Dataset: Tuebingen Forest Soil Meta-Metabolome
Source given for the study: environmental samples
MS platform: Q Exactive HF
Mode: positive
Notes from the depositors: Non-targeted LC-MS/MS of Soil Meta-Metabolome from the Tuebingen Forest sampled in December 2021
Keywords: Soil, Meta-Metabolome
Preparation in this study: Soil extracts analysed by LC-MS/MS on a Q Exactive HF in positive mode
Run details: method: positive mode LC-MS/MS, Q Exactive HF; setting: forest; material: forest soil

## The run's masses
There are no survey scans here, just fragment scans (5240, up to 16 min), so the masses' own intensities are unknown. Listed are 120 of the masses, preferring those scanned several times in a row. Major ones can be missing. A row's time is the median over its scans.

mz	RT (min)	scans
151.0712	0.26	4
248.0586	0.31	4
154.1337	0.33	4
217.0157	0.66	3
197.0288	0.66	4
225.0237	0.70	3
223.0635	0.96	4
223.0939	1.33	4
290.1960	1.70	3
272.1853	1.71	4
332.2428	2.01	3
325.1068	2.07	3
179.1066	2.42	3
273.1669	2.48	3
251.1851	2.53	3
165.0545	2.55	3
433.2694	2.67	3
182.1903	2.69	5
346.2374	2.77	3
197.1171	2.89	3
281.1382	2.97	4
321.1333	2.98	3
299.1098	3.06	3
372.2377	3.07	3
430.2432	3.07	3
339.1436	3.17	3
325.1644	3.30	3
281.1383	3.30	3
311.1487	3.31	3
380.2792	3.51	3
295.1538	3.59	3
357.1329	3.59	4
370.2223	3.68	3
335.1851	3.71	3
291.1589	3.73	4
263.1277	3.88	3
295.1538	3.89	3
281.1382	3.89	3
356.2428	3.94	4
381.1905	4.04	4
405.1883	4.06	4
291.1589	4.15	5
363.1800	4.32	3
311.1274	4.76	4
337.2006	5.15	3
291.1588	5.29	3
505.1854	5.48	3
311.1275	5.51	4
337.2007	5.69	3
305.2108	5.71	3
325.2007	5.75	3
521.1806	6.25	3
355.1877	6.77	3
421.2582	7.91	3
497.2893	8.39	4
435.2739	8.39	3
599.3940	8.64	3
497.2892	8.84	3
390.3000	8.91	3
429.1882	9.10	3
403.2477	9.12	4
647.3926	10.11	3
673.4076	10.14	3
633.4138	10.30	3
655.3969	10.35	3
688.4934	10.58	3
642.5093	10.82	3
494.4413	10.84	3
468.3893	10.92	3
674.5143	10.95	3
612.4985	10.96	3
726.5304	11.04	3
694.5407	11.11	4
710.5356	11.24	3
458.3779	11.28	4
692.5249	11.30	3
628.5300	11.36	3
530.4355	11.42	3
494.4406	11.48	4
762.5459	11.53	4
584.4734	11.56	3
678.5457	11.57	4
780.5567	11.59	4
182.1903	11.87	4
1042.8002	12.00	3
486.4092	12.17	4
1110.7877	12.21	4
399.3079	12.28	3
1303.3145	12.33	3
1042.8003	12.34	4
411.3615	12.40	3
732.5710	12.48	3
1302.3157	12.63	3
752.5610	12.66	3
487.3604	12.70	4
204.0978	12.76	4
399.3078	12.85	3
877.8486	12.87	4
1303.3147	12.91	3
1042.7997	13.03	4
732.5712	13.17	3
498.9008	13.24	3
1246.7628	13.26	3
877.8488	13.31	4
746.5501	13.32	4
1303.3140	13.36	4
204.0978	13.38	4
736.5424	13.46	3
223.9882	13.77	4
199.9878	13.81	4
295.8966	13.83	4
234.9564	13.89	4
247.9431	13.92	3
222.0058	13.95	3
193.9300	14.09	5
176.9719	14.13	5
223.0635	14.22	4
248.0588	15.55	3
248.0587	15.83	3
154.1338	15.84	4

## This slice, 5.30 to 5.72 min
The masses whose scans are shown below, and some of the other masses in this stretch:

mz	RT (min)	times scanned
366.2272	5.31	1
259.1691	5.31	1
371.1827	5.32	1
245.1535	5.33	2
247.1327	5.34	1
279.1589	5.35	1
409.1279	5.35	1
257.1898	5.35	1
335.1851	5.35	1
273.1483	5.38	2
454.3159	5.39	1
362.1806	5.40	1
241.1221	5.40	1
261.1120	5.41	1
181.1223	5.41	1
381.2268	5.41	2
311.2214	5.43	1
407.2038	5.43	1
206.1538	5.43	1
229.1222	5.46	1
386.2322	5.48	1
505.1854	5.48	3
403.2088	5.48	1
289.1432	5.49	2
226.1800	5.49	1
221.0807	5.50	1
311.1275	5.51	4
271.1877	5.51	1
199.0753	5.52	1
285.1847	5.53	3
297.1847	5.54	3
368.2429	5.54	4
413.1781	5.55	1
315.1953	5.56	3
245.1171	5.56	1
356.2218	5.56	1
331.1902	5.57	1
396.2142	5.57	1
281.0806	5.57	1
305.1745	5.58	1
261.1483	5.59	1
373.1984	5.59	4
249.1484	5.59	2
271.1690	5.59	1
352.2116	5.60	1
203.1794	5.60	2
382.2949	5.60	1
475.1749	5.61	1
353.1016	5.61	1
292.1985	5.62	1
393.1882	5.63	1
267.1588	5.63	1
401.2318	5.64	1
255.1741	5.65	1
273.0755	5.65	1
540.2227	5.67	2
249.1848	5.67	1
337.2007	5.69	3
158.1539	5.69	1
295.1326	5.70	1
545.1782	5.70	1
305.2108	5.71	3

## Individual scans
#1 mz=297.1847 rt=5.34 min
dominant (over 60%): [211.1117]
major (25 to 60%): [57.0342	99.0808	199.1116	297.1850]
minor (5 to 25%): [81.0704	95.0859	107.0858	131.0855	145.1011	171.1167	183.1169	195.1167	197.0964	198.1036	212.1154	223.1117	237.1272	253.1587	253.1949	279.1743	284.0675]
The ion is C20H25O2+.
Annotated peaks: 297.1850 C20H25O2+ precursor; 279.1743 C20H23O+ (H2O lost); 253.1949 C19H25+ (CO2 lost); 253.1587 C18H21O+ (C2H4O lost); 237.1272 C17H17O+ (C3H8O lost); 223.1117 C16H15O+ (C4H10O lost); 211.1117 C15H15O+ (C5H10O lost); 199.1116 C14H15O+ (C6H10O lost); 198.1036 C14H14O+•; 197.0964 C14H13O+; 195.1167 C15H15+; 183.1169 C14H15+; 107.0858 C8H11+; 99.0808 C6H11O+; 95.0859 C7H11+; 81.0704 C6H9+; 57.0342 C3H5O+

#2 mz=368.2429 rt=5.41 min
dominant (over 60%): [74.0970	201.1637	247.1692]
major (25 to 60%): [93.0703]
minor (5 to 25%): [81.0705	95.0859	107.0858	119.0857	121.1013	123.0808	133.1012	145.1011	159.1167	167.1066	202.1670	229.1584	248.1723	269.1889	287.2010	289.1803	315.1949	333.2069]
The ion is C20H34NO5+.
Annotated peaks: 333.2069 C20H29O4+ (H2O + NH3 lost); 315.1949 C20H27O3+ (2 H2O + NH3 lost); 289.1803 C18H25O3+; 287.2010 C19H27O2+; 247.1692 C16H23O2+; 201.1637 C15H21+; 167.1066 C10H15O2+; 123.0808 C8H11O+; 119.0857 C9H11+; 107.0858 C8H11+; 95.0859 C7H11+; 93.0703 C7H9+; 81.0705 C6H9+

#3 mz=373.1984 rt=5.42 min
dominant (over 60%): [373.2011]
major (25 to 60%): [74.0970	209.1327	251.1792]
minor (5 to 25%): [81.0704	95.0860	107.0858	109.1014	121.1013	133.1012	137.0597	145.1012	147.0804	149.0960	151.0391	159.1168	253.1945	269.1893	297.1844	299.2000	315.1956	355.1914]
Likely formula C20H30O5 ([M+Na]+, ion C20H30NaO5+). Likely class: Prenol lipids.
Annotated peaks: 373.2011 C20H30NaO5+ precursor; 315.1956 C20H27O3+; 299.2000 C20H27O2+; 297.1844 C20H25O2+; 269.1893 C19H25O+; 253.1945 C19H25+; 251.1792 C19H23+; 151.0391 C8H7O3+; 137.0597 C8H9O2+; 109.1014 C8H13+; 107.0858 C8H11+; 95.0860 C7H11+; 81.0704 C6H9+

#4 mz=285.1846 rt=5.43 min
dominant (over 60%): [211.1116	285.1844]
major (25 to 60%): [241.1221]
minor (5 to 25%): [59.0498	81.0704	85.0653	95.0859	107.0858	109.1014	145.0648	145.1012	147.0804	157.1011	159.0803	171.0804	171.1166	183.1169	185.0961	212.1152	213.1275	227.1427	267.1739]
The ion is C19H25O2+.
Annotated peaks: 285.1844 C19H25O2+ precursor; 267.1739 C19H23O+ (H2O lost); 241.1221 C16H17O2+ (C3H8 lost); 227.1427 C16H19O+ (C3H6O lost); 213.1275 C15H17O+ (C4H8O lost); 211.1116 C15H15O+ (C4H10O lost); 185.0961 C13H13O+; 183.1169 C14H15+; 171.0804 C12H11O+; 159.0803 C11H11O+; 145.0648 C10H9O+; 109.1014 C8H13+; 107.0858 C8H11+; 95.0859 C7H11+; 85.0653 C5H9O+; 81.0704 C6H9+; 59.0498 C3H7O+

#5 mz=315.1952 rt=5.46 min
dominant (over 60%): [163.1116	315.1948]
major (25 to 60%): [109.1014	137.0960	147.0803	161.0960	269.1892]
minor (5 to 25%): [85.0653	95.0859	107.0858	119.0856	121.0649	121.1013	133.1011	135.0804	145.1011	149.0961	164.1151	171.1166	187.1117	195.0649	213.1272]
The ion is C20H27O3+.
Annotated peaks: 315.1948 C20H27O3+ precursor; 213.1272 C15H17O+; 187.1117 C13H15O+; 163.1116 C11H15O+; 161.0960 C11H13O+; 137.0960 C9H13O+; 135.0804 C9H11O+; 121.0649 C8H9O+; 119.0856 C9H11+; 109.1014 C8H13+; 107.0858 C8H11+; 95.0859 C7H11+; 85.0653 C5H9O+

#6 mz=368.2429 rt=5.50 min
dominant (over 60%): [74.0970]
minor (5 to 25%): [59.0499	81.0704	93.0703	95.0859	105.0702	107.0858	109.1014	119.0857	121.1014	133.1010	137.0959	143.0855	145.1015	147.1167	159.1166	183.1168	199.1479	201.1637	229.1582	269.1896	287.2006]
The ion is C20H34NO5+.
Annotated peaks: 287.2006 C19H27O2+; 269.1896 C19H25O+; 201.1637 C15H21+; 199.1479 C15H19+; 183.1168 C14H15+; 143.0855 C11H11+; 137.0959 C9H13O+; 119.0857 C9H11+; 109.1014 C8H13+; 107.0858 C8H11+; 105.0702 C8H9+; 95.0859 C7H11+; 93.0703 C7H9+; 81.0704 C6H9+; 59.0499 C3H7O+

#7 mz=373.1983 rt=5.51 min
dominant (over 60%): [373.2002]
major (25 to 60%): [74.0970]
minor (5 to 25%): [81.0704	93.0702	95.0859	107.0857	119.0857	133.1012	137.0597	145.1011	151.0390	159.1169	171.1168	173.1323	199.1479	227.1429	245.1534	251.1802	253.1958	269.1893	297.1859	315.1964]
Likely formula C20H30O5 ([M+Na]+, ion C20H30NaO5+). Likely class: Prenol lipids.
Annotated peaks: 373.2002 C20H30NaO5+ precursor; 315.1964 C20H27O3+; 297.1859 C20H25O2+; 269.1893 C19H25O+; 253.1958 C19H25+; 251.1802 C19H23+; 245.1534 C16H21O2+; 227.1429 C16H19O+; 199.1479 C15H19+; 151.0390 C8H7O3+; 137.0597 C8H9O2+; 119.0857 C9H11+; 107.0857 C8H11+; 95.0859 C7H11+; 93.0702 C7H9+; 81.0704 C6H9+

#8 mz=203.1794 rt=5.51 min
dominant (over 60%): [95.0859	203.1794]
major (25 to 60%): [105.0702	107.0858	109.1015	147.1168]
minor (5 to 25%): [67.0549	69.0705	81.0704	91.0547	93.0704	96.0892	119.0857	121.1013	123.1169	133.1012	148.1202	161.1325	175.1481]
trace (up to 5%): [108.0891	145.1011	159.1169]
The ion is C15H23+.
Annotated peaks: 203.1794 C15H23+ precursor; 175.1481 C13H19+ (C2H4 lost); 161.1325 C12H17+ (C3H6 lost); 123.1169 C9H15+ (C6H8 lost); 119.0857 C9H11+ (C6H12 lost); 109.1015 C8H13+ (C7H10 lost); 107.0858 C8H11+ (C7H12 lost); 105.0702 C8H9+ (C7H14 lost); 95.0859 C7H11+; 93.0704 C7H9+; 91.0547 C7H7+; 81.0704 C6H9+; 69.0705 C5H9+; 67.0549 C5H7+

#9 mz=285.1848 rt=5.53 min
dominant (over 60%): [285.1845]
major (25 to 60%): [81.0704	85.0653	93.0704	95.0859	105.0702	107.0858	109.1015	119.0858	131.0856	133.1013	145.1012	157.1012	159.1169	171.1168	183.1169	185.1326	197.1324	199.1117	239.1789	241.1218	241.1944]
The ion is C19H25O2+.
Annotated peaks: 285.1845 C19H25O2+ precursor; 241.1944 C18H25+ (CO2 lost); 241.1218 C16H17O2+ (C3H8 lost); 239.1789 C18H23+ (CH2O2 lost); 199.1117 C14H15O+ (C5H10O lost); 197.1324 C15H17+ (C4H8O2 lost); 185.1326 C14H17+; 183.1169 C14H15+; 119.0858 C9H11+; 109.1015 C8H13+; 107.0858 C8H11+; 105.0702 C8H9+; 95.0859 C7H11+; 93.0704 C7H9+; 85.0653 C5H9O+; 81.0704 C6H9+

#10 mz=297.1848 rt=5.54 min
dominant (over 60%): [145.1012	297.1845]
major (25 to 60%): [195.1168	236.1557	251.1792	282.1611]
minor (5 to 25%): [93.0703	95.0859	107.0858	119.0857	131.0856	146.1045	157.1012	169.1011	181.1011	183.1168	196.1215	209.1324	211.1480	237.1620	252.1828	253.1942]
The ion is C20H25O2+. Likely class: Prenol lipids.
Annotated peaks: 297.1845 C20H25O2+ precursor; 282.1611 C19H22O2+•; 251.1792 C19H23+ (CH2O2 lost); 236.1557 C18H20+•; 211.1480 C16H19+ (C4H6O2 lost); 209.1324 C16H17+ (C4H8O2 lost); 195.1168 C15H15+; 183.1168 C14H15+; 181.1011 C14H13+; 169.1011 C13H13+; 119.0857 C9H11+; 107.0858 C8H11+; 95.0859 C7H11+; 93.0703 C7H9+

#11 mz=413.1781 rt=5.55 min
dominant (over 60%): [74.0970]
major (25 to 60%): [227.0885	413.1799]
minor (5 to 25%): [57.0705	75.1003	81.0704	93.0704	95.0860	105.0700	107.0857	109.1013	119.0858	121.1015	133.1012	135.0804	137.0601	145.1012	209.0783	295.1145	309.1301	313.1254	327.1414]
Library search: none. No confident formula. Small ions: 137.0601 C8H9O2+, 135.0804 C9H11O+, 119.0858 C9H11+, 109.1013 C8H13+, 107.0857 C8H11+, 105.0700 C8H9+, 95.0860 C7H11+, 93.0704 C7H9+, 81.0704 C6H9+.

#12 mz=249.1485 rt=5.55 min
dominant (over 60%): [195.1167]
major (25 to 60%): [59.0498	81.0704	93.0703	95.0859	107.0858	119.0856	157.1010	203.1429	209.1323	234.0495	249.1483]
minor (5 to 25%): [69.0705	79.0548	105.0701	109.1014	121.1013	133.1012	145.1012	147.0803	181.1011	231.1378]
The ion is C15H21O3+.
Annotated peaks: 249.1483 C15H21O3+ precursor; 231.1378 C15H19O2+ (H2O lost); 203.1429 C14H19O+ (CH2O2 lost); 195.1167 C15H15+ (3 H2O lost); 181.1011 C14H13+; 119.0856 C9H11+; 109.1014 C8H13+; 107.0858 C8H11+; 105.0701 C8H9+; 95.0859 C7H11+; 93.0703 C7H9+; 81.0704 C6H9+; 79.0548 C6H7+; 69.0705 C5H9+; 59.0498 C3H7O+

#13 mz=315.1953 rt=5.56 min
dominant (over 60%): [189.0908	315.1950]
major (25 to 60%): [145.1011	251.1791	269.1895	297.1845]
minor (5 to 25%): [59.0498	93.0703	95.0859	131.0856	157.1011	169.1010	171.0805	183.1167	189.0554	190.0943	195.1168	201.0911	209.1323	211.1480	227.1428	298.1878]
The ion is C20H27O3+. Likely class: Prenol lipids.
Annotated peaks: 315.1950 C20H27O3+ precursor; 297.1845 C20H25O2+ (H2O lost); 269.1895 C19H25O+ (CH2O2 lost); 251.1791 C19H23+ (CH2O2 + H2O lost); 227.1428 C16H19O+ (C4H8O2 lost); 211.1480 C16H19+; 209.1323 C16H17+; 201.0911 C13H13O2+; 195.1168 C15H15+; 189.0908 C12H13O2+; 189.0554 C11H9O3+; 183.1167 C14H15+; 171.0805 C12H11O+; 169.1010 C13H13+; 95.0859 C7H11+; 93.0703 C7H9+; 59.0498 C3H7O+

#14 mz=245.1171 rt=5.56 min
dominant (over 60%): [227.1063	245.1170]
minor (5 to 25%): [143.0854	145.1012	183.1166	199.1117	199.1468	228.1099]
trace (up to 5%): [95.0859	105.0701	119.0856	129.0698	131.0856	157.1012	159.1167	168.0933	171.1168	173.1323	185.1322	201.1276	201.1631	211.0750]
The ion is C15H17O3+.
Annotated peaks: 245.1170 C15H17O3+ precursor; 227.1063 C15H15O2+ (H2O lost); 211.0750 C14H11O2+; 201.1276 C14H17O+ (CO2 lost); 199.1117 C14H15O+ (CH2O2 lost); 183.1166 C14H15+ (CH2O3 lost); 143.0854 C11H11+; 129.0698 C10H9+; 119.0856 C9H11+; 105.0701 C8H9+; 95.0859 C7H11+

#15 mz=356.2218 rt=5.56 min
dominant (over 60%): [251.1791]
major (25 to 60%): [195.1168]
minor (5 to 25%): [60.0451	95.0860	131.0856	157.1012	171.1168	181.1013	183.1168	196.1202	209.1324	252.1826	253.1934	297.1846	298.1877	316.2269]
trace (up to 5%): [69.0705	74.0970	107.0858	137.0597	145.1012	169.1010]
The ion is C22H30NO3+.
Annotated peaks: 297.1846 C20H25O2+ (C2H5NO lost); 251.1791 C19H23+; 209.1324 C16H17+; 195.1168 C15H15+; 183.1168 C14H15+; 181.1013 C14H13+; 169.1010 C13H13+; 95.0860 C7H11+; 74.0970 C4H12N+; 60.0451 C2H6NO+

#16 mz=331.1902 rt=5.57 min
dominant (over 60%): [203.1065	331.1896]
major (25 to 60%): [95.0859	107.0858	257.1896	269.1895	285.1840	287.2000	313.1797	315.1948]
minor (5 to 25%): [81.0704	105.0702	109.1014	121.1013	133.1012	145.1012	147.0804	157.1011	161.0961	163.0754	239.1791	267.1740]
The ion is C20H27O4+.
Annotated peaks: 331.1896 C20H27O4+ precursor; 313.1797 C20H25O3+ (H2O lost); 287.2000 C19H27O2+ (CO2 lost); 269.1895 C19H25O+ (CH2O3 lost); 267.1740 C19H23O+ (CH2O2 + H2O lost); 257.1896 C18H25O+ (C2H2O3 lost); 239.1791 C18H23+ (C2H4O4 lost); 203.1065 C13H15O2+; 163.0754 C10H11O2+; 161.0961 C11H13O+; 109.1014 C8H13+; 107.0858 C8H11+; 105.0702 C8H9+; 95.0859 C7H11+; 81.0704 C6H9+

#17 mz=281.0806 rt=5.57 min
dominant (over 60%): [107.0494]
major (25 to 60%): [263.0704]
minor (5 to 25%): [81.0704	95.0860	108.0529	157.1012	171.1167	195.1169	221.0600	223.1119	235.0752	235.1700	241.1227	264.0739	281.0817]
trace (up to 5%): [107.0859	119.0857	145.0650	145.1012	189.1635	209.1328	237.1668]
The ion is C17H13O4+.
Annotated peaks: 281.0817 C17H13O4+ precursor; 263.0704 C17H11O3+ (H2O lost); 235.0752 C16H11O2+ (CH2O2 lost); 221.0600 C15H9O2+ (C2H4O2 lost); 145.0650 C10H9O+; 107.0494 C7H7O+

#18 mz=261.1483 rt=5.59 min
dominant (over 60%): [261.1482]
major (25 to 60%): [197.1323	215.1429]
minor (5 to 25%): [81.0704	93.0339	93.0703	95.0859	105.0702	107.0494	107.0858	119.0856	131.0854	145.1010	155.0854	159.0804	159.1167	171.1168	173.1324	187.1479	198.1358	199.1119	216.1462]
The ion is C16H21O3+.
Annotated peaks: 261.1482 C16H21O3+ precursor; 215.1429 C15H19O+ (CH2O2 lost); 199.1119 C14H15O+ (C2H6O2 lost); 197.1323 C15H17+ (CH2O2 + H2O lost); 187.1479 C14H19+ (C2H2O3 lost); 159.0804 C11H11O+; 155.0854 C12H11+; 119.0856 C9H11+; 107.0858 C8H11+; 107.0494 C7H7O+; 105.0702 C8H9+; 95.0859 C7H11+; 93.0703 C7H9+; 93.0339 C6H5O+; 81.0704 C6H9+

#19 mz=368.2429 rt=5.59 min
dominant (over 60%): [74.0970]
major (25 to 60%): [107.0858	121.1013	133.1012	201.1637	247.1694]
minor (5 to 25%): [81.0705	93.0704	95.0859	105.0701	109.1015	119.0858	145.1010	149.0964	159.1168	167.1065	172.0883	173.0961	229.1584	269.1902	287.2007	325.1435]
The ion is C20H34NO5+.
Annotated peaks: 287.2007 C19H27O2+; 269.1902 C19H25O+; 247.1694 C16H23O2+; 201.1637 C15H21+; 173.0961 C12H13O+; 172.0883 C12H12O+•; 167.1065 C10H15O2+; 119.0858 C9H11+; 109.1015 C8H13+; 107.0858 C8H11+; 105.0701 C8H9+; 95.0859 C7H11+; 93.0704 C7H9+; 81.0705 C6H9+

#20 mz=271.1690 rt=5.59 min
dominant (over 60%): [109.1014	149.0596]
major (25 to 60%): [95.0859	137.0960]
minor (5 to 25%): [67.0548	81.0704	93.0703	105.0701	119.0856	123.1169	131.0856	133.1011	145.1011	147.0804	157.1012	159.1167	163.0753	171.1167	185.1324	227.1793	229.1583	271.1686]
The ion is C18H23O2+.
Annotated peaks: 271.1686 C18H23O2+ precursor; 229.1583 C16H21O+ (C2H2O lost); 227.1793 C17H23+ (CO2 lost); 185.1324 C14H17+ (C4H6O2 lost); 163.0753 C10H11O2+; 149.0596 C9H9O2+; 137.0960 C9H13O+; 123.1169 C9H15+; 119.0856 C9H11+; 109.1014 C8H13+; 105.0701 C8H9+; 95.0859 C7H11+; 93.0703 C7H9+; 81.0704 C6H9+; 67.0548 C5H7+

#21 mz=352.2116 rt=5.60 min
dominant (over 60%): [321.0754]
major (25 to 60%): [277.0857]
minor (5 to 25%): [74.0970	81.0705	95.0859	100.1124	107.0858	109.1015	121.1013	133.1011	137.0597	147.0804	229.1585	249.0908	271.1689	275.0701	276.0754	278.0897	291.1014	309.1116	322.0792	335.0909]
Tentative composition C19H30NO5+. Some main peaks are unassigned, so the spectrum may be mixed.

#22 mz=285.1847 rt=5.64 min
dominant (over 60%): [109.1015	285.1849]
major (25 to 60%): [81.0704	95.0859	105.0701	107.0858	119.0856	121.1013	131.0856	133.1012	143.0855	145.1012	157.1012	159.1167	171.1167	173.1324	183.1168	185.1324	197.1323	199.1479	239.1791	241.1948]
The ion is C19H25O2+.
Annotated peaks: 285.1849 C19H25O2+ precursor; 241.1948 C18H25+ (CO2 lost); 239.1791 C18H23+ (CH2O2 lost); 199.1479 C15H19+ (C4H6O2 lost); 197.1323 C15H17+ (C4H8O2 lost); 185.1324 C14H17+; 183.1168 C14H15+; 143.0855 C11H11+; 119.0856 C9H11+; 109.1015 C8H13+; 107.0858 C8H11+; 105.0701 C8H9+; 95.0859 C7H11+; 81.0704 C6H9+

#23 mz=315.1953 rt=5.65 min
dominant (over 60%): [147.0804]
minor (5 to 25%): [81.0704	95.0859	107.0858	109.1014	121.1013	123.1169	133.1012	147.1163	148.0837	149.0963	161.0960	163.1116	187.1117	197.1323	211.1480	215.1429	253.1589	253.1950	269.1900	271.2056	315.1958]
The ion is C20H27O3+.
Annotated peaks: 315.1958 C20H27O3+ precursor; 271.2056 C19H27O+ (CO2 lost); 269.1900 C19H25O+ (CH2O2 lost); 253.1950 C19H25+ (CH2O3 lost); 253.1589 C18H21O+ (C2H6O2 lost); 215.1429 C15H19O+; 211.1480 C16H19+; 197.1323 C15H17+; 187.1117 C13H15O+; 163.1116 C11H15O+; 161.0960 C11H13O+; 123.1169 C9H15+; 109.1014 C8H13+; 107.0858 C8H11+; 95.0859 C7H11+; 81.0704 C6H9+

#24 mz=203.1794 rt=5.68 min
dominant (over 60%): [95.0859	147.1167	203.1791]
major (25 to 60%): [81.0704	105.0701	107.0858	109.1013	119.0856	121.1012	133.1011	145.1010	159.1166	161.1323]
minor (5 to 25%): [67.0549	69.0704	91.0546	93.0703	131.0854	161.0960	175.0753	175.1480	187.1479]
The ion is C15H23+.
Annotated peaks: 203.1791 C15H23+ precursor; 187.1479 C14H19+ (CH4 lost); 175.1480 C13H19+ (C2H4 lost); 161.1323 C12H17+ (C3H6 lost); 119.0856 C9H11+ (C6H12 lost); 109.1013 C8H13+ (C7H10 lost); 107.0858 C8H11+ (C7H12 lost); 105.0701 C8H9+ (C7H14 lost); 95.0859 C7H11+; 93.0703 C7H9+; 91.0546 C7H7+; 81.0704 C6H9+; 69.0704 C5H9+; 67.0549 C5H7+

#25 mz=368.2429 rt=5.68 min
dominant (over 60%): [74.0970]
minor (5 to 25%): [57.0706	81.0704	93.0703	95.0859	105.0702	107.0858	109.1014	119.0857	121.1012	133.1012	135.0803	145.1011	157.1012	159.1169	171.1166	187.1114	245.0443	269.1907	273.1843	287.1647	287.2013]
The ion is C20H34NO5+.
Annotated peaks: 287.2013 C19H27O2+; 287.1647 C18H23O3+; 273.1843 C18H25O2+; 269.1907 C19H25O+; 187.1114 C13H15O+; 135.0803 C9H11O+; 119.0857 C9H11+; 109.1014 C8H13+; 107.0858 C8H11+; 105.0702 C8H9+; 95.0859 C7H11+; 93.0703 C7H9+; 81.0704 C6H9+; 57.0706 C4H9+

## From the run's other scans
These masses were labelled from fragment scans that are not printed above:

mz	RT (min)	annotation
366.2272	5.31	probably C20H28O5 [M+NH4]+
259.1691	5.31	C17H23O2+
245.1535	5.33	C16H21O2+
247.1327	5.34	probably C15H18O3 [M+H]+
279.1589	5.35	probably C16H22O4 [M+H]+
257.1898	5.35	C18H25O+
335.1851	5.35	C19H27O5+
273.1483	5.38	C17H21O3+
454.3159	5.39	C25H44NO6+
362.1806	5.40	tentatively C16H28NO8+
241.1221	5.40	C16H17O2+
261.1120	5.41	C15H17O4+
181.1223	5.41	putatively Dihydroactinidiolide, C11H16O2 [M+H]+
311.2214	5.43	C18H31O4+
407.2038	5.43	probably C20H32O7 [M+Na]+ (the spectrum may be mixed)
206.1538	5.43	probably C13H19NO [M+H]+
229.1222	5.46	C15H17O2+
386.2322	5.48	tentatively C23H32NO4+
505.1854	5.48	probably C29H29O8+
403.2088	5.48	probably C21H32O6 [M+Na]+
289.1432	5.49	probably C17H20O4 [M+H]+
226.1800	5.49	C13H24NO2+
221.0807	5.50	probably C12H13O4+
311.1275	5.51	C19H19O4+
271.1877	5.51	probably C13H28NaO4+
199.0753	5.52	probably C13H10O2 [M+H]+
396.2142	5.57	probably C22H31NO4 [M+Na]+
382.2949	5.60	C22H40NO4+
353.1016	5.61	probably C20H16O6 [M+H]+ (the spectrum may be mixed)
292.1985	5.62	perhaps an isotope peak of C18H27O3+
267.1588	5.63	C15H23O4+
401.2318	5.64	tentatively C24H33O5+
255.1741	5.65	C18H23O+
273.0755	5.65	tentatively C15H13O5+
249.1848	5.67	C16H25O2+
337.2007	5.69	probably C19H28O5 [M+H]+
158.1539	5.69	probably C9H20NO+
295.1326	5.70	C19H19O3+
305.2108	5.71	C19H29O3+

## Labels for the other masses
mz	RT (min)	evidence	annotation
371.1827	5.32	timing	probably [M+Na]+ of the molecule that gives 366.2272 (C20H28O5)
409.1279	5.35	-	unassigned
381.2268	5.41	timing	probably [M+H]+ of the molecule that gives 403.2088 (C21H32O6)
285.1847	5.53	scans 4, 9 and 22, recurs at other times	C19H25O2+ (perhaps background, or a peak's tail)
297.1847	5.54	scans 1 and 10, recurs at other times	C20H25O2+ (perhaps background, or a peak's tail)
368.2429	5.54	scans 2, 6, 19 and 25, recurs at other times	C20H34NO5+ (perhaps background, or a peak's tail)
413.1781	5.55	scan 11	unassigned
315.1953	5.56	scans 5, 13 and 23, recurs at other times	C20H27O3+ (perhaps background, or a peak's tail)
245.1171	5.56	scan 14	C15H17O3+
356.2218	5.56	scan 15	C22H30NO3+
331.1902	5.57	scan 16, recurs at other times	C20H27O4+ (perhaps background, or a peak's tail)
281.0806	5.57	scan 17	C17H13O4+
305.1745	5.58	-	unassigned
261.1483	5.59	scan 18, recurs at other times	C16H21O3+ (perhaps background, or a peak's tail)
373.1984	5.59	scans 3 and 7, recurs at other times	probably C20H30O5 [M+Na]+ (perhaps background, or a peak's tail)
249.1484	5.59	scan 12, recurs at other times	C15H21O3+ (perhaps background, or a peak's tail)
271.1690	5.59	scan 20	C18H23O2+
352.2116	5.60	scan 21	tentatively C19H30NO5+ (the spectrum may be mixed)
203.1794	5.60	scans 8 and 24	C15H23+
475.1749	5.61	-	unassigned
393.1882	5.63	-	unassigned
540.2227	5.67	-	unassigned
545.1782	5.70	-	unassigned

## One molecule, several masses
- At 5.31 min, 2 masses probably come from one molecule, C20H28O5: 366.2272 [M+NH4]+ and 371.1827 [M+Na]+.
- At 5.48 min, 2 masses probably come from one molecule, C21H32O6: 403.2088 [M+Na]+ and 381.2268 [M+H]+.